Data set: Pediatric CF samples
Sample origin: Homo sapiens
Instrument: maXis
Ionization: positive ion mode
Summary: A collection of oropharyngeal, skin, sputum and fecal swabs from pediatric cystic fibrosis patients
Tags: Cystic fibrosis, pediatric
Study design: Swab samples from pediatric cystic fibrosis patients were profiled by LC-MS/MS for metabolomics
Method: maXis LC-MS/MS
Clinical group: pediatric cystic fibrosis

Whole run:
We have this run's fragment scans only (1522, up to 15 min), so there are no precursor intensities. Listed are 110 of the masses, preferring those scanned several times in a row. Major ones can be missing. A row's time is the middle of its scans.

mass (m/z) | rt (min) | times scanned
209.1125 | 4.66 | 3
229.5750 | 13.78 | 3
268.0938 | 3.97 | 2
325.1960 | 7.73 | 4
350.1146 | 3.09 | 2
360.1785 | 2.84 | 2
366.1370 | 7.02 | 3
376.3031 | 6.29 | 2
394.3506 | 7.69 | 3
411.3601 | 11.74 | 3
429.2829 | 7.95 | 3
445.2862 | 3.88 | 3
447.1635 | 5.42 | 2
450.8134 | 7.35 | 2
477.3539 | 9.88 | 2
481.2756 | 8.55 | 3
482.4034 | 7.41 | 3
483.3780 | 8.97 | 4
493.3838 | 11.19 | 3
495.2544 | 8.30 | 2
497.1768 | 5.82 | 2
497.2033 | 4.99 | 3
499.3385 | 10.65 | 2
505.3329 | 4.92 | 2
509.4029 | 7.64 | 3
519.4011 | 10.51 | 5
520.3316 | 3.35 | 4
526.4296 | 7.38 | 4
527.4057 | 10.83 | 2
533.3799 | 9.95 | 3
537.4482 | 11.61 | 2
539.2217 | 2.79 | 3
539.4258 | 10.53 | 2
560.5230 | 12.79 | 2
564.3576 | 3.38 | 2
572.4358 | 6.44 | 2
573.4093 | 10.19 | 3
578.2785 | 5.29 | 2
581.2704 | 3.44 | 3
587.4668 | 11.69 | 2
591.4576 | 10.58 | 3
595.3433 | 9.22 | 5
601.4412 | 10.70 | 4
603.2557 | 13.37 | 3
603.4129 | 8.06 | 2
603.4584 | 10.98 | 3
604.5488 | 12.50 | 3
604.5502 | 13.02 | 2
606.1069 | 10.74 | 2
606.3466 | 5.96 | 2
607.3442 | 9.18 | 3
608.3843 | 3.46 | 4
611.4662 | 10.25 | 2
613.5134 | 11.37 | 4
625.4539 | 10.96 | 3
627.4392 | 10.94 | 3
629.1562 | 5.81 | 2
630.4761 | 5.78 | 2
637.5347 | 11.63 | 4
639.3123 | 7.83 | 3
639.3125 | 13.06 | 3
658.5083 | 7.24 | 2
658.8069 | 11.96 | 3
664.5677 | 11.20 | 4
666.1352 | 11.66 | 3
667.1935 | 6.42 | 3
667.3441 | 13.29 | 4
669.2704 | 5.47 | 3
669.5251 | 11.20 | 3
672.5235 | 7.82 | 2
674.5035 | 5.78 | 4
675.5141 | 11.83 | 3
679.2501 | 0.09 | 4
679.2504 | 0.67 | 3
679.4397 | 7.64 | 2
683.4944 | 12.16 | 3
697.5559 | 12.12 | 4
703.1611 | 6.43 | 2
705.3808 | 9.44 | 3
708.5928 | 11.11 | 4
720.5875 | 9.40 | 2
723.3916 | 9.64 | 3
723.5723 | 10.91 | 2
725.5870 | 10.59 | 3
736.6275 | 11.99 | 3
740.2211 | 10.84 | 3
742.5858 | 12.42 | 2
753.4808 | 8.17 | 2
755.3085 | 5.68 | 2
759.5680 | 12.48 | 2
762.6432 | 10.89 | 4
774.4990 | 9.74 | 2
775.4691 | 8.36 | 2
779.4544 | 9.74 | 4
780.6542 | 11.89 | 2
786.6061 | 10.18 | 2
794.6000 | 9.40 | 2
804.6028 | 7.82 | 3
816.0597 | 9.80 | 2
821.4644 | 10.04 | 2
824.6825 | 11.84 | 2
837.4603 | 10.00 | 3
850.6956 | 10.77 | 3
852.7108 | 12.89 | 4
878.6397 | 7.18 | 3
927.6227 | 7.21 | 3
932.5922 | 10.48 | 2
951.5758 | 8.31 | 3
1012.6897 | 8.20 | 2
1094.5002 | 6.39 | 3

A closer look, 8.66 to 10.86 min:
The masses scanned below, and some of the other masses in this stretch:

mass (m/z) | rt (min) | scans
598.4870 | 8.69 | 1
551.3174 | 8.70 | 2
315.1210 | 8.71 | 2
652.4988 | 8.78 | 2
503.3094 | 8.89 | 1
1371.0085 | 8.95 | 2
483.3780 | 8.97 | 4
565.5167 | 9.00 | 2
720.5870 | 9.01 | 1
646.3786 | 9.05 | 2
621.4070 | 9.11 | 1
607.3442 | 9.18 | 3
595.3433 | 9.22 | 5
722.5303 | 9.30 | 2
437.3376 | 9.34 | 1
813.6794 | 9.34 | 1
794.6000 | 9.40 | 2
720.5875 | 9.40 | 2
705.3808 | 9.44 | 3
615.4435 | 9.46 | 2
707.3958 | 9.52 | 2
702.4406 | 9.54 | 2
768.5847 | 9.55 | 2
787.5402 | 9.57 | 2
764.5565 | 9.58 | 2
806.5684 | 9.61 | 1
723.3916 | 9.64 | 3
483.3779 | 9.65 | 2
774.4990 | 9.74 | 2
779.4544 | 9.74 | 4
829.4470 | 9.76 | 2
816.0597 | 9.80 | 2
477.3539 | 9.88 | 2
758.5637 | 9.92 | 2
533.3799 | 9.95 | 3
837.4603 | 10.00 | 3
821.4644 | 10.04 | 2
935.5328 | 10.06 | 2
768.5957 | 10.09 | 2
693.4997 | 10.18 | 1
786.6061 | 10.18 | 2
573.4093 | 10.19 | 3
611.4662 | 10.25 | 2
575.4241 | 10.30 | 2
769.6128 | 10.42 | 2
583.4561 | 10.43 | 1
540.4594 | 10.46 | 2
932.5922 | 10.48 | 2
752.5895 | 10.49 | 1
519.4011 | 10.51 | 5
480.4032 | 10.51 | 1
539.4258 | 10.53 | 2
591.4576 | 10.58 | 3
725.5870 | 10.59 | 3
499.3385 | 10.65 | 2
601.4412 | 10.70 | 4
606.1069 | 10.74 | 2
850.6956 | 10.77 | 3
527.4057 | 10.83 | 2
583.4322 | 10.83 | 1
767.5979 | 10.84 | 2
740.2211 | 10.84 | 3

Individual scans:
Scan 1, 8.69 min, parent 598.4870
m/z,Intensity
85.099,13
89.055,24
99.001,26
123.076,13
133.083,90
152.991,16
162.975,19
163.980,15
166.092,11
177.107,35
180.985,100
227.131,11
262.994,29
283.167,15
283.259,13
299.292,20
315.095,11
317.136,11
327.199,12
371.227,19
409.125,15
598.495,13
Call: Best ion formula, uncertain: C31H68NO9+. Some main peaks are unassigned, so the spectrum may be mixed.

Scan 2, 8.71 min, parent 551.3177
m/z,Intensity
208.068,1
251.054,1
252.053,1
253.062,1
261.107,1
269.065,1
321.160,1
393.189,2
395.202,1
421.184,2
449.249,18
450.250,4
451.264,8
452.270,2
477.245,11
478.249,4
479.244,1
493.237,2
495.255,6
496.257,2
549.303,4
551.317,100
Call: Ion C28H48NaO9+, likely [M+Na]+ of C28H48O9; structure open. Another ion of the same compound would help confirm this. (p = 0.78).
Annotated peaks:
269.065 = C12H13O7+
393.189 = C19H30NaO7+
395.202 = C19H32NaO7+
421.184 = C20H30NaO8+
449.249 = C23H38NaO7+
451.264 = C23H40NaO7+
477.245 = C24H38NaO8+ (C4H10O lost)
493.237 = C24H38NaO9+ (C4H10 lost)
495.255 = C24H40NaO9+ (C4H8 lost)
551.317 = precursor

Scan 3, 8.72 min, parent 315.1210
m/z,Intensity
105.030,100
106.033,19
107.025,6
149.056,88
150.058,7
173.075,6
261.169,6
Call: Composition C18H19O5+; not identified further. A better scan would help confirm this. Some main peaks are unassigned, so the spectrum may be mixed.

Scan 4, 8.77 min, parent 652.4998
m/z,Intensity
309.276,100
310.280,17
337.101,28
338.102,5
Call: [M+NH4]+ of C34H66O10; a weak lead is CCCCCCCCC=CCCCCCCCC(=O)OCCOCCOCCOCCOCCOCCOCCOCCO or something close to it. (p = 0.59). Likely class: Fatty Acyls.
Annotated peaks:
309.276 = C20H37O2+

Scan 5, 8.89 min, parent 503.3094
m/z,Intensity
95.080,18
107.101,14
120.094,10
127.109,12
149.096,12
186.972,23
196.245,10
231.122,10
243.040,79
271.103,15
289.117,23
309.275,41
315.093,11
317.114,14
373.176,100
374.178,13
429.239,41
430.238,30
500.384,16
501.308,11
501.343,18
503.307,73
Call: Low-mass fragments fit 149.096 C10H13O+. Formula candidates: C28H43N2O6+, score 0.19. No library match.

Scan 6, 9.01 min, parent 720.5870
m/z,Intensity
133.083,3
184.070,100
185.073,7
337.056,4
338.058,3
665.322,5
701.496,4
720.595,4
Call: Composition C40H83NO7P+; not identified further.

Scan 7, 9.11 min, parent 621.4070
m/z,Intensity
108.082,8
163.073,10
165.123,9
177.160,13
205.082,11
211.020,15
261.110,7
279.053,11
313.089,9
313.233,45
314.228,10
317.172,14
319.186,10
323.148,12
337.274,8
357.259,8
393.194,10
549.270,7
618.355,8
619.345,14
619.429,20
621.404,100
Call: Low-mass fragments fit 165.123 C6H17N2O3+. Formula: undetermined. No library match.

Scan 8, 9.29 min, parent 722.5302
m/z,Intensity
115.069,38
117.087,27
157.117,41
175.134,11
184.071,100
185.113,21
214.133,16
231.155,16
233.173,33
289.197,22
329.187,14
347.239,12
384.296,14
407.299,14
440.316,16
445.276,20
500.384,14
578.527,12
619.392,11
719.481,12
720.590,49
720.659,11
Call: Best ion formula, uncertain: C38H77NO9P+. Another ion of the same compound would help confirm this.

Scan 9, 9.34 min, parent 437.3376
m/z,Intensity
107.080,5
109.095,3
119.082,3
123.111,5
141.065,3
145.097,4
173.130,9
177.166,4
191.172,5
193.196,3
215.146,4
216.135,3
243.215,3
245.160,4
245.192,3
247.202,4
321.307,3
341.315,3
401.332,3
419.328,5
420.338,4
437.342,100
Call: Best ion formula, uncertain: C30H45O2+. A better scan would help confirm this.

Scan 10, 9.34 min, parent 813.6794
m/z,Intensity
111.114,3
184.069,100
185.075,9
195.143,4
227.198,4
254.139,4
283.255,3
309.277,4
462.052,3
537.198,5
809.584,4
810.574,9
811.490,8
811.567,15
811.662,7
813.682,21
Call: Best ion formula, uncertain: C47H94N2O6P+.

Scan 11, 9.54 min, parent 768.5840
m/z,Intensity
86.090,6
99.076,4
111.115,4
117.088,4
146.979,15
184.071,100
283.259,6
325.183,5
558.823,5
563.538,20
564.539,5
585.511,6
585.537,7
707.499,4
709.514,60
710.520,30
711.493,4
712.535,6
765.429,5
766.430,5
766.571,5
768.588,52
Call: Best ion formula, uncertain: C44H83NO7P+. A better scan would help confirm this.

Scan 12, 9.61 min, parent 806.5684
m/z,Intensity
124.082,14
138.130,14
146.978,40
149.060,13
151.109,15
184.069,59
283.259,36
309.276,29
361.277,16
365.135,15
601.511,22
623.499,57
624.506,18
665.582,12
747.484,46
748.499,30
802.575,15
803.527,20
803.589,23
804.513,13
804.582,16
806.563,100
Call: Best ion formula, uncertain: C46H81NO8P+.

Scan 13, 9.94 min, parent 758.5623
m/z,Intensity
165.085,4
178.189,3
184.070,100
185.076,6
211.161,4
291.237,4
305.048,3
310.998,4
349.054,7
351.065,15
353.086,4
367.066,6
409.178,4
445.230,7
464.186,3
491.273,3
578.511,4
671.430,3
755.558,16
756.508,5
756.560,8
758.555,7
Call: Composition C42H81NO8P+; not identified further. A better scan would help confirm this.

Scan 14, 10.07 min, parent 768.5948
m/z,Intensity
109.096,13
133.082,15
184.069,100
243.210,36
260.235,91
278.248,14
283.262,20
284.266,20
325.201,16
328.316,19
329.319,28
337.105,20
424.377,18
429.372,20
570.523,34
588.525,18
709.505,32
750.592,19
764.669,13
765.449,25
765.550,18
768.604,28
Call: Best ion formula, uncertain: C44H82NO9+. A better scan would help confirm this.

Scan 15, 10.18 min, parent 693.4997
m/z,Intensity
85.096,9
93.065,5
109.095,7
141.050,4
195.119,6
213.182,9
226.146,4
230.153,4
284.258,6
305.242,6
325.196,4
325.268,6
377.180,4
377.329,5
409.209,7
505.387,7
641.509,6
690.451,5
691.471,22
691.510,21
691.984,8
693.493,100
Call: Formula: undetermined. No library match.

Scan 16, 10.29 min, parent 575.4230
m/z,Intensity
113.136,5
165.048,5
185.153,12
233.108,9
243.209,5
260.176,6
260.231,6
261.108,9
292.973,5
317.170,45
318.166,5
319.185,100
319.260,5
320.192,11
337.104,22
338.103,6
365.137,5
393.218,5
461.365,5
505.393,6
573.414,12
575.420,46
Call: Best ion formula, uncertain: C33H60NaO6+. A better scan would help confirm this.

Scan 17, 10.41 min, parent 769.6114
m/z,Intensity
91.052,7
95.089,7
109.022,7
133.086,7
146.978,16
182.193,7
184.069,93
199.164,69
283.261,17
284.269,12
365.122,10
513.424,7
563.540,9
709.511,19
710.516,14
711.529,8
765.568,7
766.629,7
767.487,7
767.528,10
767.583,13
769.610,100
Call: Best ion formula, uncertain: C40H85N2O11+. Another ion of the same compound would help confirm this.

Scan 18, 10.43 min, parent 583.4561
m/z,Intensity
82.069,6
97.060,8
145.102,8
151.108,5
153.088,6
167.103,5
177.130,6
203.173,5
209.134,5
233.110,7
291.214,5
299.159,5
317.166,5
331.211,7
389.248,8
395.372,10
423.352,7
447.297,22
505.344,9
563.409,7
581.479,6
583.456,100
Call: Formula: undetermined. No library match.

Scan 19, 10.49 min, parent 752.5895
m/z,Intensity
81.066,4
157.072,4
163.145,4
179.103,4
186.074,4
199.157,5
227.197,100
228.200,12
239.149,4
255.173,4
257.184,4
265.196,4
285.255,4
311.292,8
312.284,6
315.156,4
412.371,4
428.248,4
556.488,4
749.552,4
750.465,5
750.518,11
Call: Best ion formula, uncertain: C40H82NO11+. A better scan would help confirm this. Some main peaks are unassigned, so the spectrum may be mixed.

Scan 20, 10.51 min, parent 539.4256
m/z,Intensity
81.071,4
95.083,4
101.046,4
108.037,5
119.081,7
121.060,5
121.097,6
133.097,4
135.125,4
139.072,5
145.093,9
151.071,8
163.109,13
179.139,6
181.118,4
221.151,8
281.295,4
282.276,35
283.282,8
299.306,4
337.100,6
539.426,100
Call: Low-mass fragments fit 133.097 C5H13N2O2+, 121.097 C4H13N2O2+, 119.081 C4H11N2O2+. Formula: undetermined. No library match.

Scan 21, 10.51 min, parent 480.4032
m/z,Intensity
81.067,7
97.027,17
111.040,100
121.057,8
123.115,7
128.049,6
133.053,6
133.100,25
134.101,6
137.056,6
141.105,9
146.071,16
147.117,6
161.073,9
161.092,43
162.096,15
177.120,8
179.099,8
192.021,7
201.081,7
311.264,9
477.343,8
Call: Composition C29H54NO4+; not identified further. A better scan would help confirm this. Some main peaks are unassigned, so the spectrum may be mixed.

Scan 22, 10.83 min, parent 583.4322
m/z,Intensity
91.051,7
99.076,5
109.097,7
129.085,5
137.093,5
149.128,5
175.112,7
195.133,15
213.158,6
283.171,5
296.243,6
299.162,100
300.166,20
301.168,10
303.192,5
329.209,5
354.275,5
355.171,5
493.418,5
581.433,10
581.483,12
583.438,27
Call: Best ion formula, uncertain: C37H59O5+. A better scan would help confirm this. (p = 0.80).
Annotated peaks:
299.162 = C19H23O3+
329.209 = C21H29O3+

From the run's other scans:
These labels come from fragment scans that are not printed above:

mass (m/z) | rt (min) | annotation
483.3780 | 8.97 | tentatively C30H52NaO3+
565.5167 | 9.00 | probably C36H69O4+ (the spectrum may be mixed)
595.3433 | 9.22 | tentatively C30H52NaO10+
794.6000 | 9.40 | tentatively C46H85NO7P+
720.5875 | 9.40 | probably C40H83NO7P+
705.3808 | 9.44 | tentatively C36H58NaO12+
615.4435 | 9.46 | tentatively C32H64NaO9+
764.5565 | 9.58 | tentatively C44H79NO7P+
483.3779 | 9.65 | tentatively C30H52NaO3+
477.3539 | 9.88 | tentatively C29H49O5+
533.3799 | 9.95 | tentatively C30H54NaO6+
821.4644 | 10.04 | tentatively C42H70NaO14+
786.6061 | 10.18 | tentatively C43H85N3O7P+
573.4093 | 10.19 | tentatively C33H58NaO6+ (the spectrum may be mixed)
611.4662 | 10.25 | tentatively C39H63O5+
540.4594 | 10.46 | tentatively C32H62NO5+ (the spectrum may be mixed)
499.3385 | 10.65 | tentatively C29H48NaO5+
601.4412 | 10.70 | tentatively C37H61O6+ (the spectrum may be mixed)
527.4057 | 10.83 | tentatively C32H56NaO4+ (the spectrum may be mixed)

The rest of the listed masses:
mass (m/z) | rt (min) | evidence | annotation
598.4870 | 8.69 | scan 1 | tentatively C31H68NO9+ (the spectrum may be mixed)
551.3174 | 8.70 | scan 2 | probably C28H48O9 [M+Na]+
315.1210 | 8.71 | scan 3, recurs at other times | probably C18H19O5+ (the spectrum may be mixed) (perhaps background, or a peak's tail)
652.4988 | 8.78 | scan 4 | tentatively CCCCCCCCC=CCCCCCCCC(=O)OCCOCCOCCOCCOCCOCCOCCOCCO or an isomer, C34H66O10 [M+NH4]+, usually a lab contaminant
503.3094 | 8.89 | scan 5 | unassigned
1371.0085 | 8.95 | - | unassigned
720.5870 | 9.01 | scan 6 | probably C40H83NO7P+
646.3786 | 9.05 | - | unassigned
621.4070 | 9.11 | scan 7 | unassigned
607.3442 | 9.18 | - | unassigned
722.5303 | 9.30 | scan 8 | tentatively C38H77NO9P+
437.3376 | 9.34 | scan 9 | tentatively C30H45O2+
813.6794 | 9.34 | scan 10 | tentatively C47H94N2O6P+
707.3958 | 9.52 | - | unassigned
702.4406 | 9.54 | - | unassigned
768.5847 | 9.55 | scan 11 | tentatively C44H83NO7P+
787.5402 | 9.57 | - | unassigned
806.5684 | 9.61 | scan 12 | tentatively C46H81NO8P+
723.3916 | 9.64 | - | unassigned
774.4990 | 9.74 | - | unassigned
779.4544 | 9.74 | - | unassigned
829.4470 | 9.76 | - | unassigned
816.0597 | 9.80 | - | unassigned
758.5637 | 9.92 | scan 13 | probably C42H81NO8P+
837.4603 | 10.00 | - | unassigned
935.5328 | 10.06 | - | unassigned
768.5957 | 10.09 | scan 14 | tentatively C44H82NO9+
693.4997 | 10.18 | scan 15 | unassigned
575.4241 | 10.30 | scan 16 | tentatively C33H60NaO6+
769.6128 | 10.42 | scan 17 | tentatively C40H85N2O11+
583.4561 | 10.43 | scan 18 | unassigned
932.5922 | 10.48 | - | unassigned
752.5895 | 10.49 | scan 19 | tentatively C40H82NO11+ (the spectrum may be mixed)
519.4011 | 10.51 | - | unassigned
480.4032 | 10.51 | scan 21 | probably C29H54NO4+ (the spectrum may be mixed)
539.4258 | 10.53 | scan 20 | unassigned
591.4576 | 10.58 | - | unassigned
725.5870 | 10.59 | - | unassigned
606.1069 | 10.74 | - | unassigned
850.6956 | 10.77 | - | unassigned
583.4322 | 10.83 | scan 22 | tentatively C37H59O5+
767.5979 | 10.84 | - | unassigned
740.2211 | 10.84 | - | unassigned